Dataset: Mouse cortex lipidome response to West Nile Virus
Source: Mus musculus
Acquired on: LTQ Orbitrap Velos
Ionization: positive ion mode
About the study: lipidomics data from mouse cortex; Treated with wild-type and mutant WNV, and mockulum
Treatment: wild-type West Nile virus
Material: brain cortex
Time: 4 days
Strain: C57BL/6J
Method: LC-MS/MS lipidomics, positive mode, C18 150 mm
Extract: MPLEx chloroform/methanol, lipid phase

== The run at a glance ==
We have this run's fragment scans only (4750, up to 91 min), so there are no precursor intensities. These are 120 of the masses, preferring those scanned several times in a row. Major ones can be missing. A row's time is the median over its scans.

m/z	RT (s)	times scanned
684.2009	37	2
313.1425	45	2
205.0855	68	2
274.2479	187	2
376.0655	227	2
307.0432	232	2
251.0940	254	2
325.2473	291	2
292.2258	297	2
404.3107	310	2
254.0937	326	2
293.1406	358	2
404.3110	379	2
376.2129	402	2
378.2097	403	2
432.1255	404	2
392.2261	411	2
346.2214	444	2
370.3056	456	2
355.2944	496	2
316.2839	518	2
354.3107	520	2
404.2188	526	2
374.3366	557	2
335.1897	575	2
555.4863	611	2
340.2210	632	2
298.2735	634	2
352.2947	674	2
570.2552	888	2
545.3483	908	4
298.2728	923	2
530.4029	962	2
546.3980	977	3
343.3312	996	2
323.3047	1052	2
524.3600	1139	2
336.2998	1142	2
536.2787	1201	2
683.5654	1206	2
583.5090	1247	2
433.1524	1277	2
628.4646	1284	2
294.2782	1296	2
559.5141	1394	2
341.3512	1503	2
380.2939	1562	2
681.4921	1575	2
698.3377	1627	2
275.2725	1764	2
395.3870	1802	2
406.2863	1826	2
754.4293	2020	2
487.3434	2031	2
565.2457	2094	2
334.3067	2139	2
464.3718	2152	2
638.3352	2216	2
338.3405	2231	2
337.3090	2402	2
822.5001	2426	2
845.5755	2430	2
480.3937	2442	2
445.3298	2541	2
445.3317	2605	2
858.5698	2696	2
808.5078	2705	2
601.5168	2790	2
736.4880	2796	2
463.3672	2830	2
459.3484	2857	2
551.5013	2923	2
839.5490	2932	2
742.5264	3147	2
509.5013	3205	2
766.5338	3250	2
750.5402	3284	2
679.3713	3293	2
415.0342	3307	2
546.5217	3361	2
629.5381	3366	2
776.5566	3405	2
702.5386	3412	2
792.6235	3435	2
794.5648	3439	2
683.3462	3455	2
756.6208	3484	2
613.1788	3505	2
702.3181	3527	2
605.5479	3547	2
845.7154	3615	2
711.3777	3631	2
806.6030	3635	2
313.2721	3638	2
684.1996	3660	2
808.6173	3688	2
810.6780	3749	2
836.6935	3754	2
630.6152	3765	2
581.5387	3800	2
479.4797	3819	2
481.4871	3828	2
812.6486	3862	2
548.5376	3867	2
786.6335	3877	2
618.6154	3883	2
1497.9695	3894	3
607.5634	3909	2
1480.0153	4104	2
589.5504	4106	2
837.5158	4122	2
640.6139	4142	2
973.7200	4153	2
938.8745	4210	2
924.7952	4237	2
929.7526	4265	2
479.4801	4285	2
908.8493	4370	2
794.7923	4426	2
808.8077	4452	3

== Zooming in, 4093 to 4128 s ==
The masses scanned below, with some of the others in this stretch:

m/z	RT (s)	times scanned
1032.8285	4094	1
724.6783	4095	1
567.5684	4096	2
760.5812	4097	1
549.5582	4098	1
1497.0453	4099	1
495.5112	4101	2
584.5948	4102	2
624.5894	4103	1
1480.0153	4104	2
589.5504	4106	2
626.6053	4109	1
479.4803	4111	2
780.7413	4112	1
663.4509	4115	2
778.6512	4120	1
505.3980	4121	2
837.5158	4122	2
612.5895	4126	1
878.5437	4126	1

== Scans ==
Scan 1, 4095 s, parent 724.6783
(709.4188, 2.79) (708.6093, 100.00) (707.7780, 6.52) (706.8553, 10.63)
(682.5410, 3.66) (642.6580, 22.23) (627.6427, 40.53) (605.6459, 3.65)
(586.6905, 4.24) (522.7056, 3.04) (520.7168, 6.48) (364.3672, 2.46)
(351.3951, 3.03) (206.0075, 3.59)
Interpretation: Best ion formula, uncertain: C45H90NO5+. Much of the strong signal is not assigned to this ion.

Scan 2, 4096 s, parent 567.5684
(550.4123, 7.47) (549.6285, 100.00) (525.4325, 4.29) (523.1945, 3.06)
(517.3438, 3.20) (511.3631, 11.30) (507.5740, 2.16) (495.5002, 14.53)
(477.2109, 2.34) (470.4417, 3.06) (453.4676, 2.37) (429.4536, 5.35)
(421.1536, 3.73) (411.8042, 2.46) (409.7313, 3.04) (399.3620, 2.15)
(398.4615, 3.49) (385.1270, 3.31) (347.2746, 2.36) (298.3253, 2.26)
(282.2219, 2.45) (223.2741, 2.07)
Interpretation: Best ion formula, uncertain: C37H75O3+. A better scan would help confirm this.

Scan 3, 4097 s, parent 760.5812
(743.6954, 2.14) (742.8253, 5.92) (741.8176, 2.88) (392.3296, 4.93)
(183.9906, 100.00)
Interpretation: Best ion formula, uncertain: C42H83NO8P+. A better scan would help confirm this.

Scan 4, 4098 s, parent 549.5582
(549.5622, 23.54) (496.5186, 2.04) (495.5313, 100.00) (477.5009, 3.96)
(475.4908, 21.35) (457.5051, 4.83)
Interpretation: Best ion formula, uncertain: C37H73O2+. A better scan would help confirm this.

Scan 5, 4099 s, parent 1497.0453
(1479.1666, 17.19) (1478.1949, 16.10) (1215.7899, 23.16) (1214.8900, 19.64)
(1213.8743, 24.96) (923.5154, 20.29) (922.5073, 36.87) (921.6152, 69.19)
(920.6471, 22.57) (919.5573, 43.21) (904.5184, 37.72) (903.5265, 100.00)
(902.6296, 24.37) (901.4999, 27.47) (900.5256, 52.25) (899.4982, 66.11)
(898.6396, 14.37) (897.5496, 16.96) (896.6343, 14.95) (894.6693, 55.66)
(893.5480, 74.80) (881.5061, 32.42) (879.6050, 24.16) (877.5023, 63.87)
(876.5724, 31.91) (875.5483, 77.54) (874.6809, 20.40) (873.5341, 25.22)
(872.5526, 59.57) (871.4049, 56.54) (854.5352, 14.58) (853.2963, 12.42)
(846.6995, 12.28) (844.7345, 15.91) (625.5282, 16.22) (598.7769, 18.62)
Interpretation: Best ion formula, uncertain: C81H153NNaO17P2+. This ion alone may not settle the call. Much of the strong signal is not assigned to this ion.

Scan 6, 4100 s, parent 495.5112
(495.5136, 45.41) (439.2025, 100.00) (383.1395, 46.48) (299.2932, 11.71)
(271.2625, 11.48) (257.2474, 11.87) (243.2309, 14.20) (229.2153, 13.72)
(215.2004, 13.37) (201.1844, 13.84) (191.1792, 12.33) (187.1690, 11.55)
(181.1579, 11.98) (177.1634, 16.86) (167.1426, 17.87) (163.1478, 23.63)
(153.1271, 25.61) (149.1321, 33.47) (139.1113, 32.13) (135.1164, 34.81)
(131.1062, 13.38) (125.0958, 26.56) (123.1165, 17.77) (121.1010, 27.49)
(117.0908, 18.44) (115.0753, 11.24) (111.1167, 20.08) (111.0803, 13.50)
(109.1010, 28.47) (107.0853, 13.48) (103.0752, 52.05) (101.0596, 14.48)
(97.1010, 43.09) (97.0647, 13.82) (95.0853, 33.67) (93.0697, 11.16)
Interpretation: Best ion formula, uncertain: C33H67O2+. Confidence 0.59.
Assigned peaks:
495.5136 = C33H67O2+ (precursor)
299.2932 = C19H39O2+ (C14H28 lost)
271.2625 = C17H35O2+
257.2474 = C16H33O2+
243.2309 = C15H31O2+
229.2153 = C14H29O2+
215.2004 = C13H27O2+
201.1844 = C12H25O2+
191.1792 = C14H23+
187.1690 = C11H23O2+
181.1579 = C12H21O+
177.1634 = C13H21+
167.1426 = C11H19O+
163.1478 = C12H19+
153.1271 = C10H17O+
149.1321 = C11H17+
139.1113 = C9H15O+
135.1164 = C10H15+
131.1062 = C7H15O2+
125.0958 = C8H13O+
123.1165 = C9H15+
121.1010 = C9H13+
117.0908 = C6H13O2+
115.0753 = C6H11O2+
111.1167 = C8H15+
111.0803 = C7H11O+
109.1010 = C8H13+
107.0853 = C8H11+
103.0752 = C5H11O2+
101.0596 = C5H9O2+
97.1010 = C7H13+
97.0647 = C6H9O+
95.0853 = C7H11+
93.0697 = C7H9+

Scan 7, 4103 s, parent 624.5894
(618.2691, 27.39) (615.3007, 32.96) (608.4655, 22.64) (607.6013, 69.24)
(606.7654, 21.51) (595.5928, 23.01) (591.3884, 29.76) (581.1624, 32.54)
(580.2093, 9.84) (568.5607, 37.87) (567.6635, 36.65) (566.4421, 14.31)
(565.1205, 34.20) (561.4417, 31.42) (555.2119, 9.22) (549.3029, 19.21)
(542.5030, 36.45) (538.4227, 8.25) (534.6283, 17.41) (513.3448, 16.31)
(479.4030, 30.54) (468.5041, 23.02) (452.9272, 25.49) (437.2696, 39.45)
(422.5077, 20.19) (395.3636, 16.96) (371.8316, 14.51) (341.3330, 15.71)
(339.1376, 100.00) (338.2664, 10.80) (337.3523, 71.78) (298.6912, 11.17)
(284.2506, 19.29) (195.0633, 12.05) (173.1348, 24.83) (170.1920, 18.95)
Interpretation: Best ion formula, uncertain: C39H78NO4+.

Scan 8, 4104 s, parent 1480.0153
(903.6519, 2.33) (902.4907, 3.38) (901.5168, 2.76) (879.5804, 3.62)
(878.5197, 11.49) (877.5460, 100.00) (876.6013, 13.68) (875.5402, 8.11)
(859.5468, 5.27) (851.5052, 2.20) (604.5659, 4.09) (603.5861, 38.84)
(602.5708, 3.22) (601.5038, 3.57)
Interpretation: Best ion formula, uncertain: C81H150NaO17P2+. A better scan would help confirm this. Much of the strong signal is not assigned to this ion.

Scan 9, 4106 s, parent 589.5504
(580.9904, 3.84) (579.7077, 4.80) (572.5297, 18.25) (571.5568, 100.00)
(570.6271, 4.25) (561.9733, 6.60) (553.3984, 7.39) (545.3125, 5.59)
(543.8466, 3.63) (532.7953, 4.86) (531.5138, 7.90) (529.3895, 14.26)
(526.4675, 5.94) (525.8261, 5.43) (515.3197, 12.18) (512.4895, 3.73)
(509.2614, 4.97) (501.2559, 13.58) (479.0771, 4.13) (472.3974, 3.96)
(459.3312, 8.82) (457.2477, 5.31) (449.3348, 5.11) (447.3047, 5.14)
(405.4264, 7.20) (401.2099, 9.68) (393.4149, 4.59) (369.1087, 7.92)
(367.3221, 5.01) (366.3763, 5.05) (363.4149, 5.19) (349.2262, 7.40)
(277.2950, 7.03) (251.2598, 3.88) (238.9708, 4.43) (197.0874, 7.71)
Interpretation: Best ion formula, uncertain: C37H74NaO3+. This ion alone may not settle the call.

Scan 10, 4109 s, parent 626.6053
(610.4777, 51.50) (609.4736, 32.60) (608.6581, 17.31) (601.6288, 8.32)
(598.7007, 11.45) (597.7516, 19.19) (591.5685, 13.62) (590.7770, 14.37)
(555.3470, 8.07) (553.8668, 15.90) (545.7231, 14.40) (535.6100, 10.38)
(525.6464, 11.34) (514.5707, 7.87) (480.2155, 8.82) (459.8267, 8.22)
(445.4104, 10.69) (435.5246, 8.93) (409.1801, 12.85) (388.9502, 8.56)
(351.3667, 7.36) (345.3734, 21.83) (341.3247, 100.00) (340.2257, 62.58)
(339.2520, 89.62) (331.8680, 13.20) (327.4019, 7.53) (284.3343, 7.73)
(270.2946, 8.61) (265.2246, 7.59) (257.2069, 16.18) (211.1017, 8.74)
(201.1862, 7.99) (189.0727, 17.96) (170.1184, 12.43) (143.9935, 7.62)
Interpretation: Best ion formula, uncertain: C39H80NO4+.

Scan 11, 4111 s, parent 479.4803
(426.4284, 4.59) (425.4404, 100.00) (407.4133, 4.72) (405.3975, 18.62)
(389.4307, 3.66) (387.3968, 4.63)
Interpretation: Best ion formula, uncertain: C32H63O2+. A better scan would help confirm this. Much of the strong signal is not assigned to this ion.

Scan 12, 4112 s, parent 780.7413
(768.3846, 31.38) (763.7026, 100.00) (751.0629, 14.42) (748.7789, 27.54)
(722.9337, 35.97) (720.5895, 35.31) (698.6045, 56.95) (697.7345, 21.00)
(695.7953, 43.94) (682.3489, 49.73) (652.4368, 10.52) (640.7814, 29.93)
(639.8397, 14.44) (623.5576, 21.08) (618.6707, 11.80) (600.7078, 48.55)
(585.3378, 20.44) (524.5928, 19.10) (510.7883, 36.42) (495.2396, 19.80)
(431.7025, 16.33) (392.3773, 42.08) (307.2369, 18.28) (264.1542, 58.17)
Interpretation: Best ion formula, uncertain: C49H98NO5+.

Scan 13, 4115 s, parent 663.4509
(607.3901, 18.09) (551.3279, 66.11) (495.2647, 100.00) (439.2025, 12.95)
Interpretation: [M+H]+ of C42H63O4P, probably Tris(2,4-di-tert-butylphenyl)phosphate, CC(C)(C)c1ccc(OP(=O)(Oc2ccc(C(C)(C)C)cc2C(C)(C)C)Oc2ccc(C(C)(C)C)cc2C(C)(C)C)c(C(C)(C)C)c1. Confidence 0.80. Likely class: Organic phosphoric acids and derivatives.
Chance of each structure for C42H63O4P [M+H]+:
Tris(2,4-di-tert-butylphenyl)phosphate, CC(C)(C)c1ccc(OP(=O)(Oc2ccc(C(C)(C)C)cc2C(C)(C)C)Oc2ccc(C(C)(C)C)cc2C(C)(C)C)c(C(C)(C)C)c1: 0.80
tris(3,5-ditert-butylphenyl) phosphate, CC(C)(C)c1cc(OP(=O)(Oc2cc(C(C)(C)C)cc(C(C)(C)C)c2)Oc2cc(C(C)(C)C)cc(C(C)(C)C)c2)cc(C(C)(C)C)c1: 0.04
something else: 0.16
Assigned peaks:
607.3901 = C38H56O4P+ (C4H8 lost)
551.3279 = C34H48O4P+ (C8H16 lost)
495.2647 = C30H40O4P+ (C12H24 lost)
439.2025 = C26H32O4P+

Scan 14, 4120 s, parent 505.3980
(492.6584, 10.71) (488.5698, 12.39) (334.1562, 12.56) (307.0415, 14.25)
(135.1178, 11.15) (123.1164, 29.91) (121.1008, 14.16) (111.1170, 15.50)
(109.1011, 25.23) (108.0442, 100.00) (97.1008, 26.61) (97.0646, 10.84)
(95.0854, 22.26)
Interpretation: Formula candidates: C30H53N2O4+, score 0.85. The first would be C30H52N2O4 as [M+H]+. Assuming C30H53N2O4+: assigned product ions: 123.1164 C9H15+, 121.1008 C9H13+, 111.1170 C8H15+, 109.1011 C8H13+, 108.0442 C6H6NO+, 97.1008 C7H13+, 97.0646 C6H9O+, 95.0854 C7H11+.

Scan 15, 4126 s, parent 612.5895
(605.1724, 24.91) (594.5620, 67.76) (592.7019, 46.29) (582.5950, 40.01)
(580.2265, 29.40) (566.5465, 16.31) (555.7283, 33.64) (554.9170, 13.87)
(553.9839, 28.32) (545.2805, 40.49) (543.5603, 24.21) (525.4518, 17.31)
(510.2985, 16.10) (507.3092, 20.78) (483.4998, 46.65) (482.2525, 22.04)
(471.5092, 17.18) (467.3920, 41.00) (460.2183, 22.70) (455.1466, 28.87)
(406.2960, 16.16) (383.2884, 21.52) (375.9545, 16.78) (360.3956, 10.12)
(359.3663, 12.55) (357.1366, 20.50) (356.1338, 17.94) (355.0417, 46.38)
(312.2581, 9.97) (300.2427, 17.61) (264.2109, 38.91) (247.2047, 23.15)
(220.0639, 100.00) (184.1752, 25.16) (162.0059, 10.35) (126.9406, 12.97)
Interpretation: Best ion formula, uncertain: C38H78NO4+.

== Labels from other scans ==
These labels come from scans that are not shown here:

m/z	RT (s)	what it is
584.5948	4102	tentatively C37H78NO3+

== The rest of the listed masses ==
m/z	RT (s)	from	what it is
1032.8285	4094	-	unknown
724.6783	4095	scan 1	tentatively C45H90NO5+ (the spectrum may be mixed)
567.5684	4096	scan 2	tentatively C37H75O3+
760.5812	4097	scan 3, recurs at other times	tentatively C42H83NO8P+ (perhaps background, or a peak's tail)
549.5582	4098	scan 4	tentatively C37H73O2+
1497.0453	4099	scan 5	tentatively C81H153NNaO17P2+ (the spectrum may be mixed)
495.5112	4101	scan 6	tentatively C33H67O2+
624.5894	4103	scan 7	tentatively C39H78NO4+
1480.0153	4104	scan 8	tentatively C81H150NaO17P2+ (the spectrum may be mixed)
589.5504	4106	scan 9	tentatively C37H74NaO3+
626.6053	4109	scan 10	tentatively C39H80NO4+
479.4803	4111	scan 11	tentatively C32H63O2+ (the spectrum may be mixed)
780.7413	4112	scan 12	tentatively C49H98NO5+
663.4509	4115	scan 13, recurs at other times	likely Tris(2,4-di-tert-butylphenyl)phosphate, C42H63O4P [M+H]+, usually a lab contaminant (perhaps background, or a peak's tail)
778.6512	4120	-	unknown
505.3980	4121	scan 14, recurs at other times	unknown (perhaps background, or a peak's tail)
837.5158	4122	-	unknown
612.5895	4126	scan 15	tentatively C38H78NO4+
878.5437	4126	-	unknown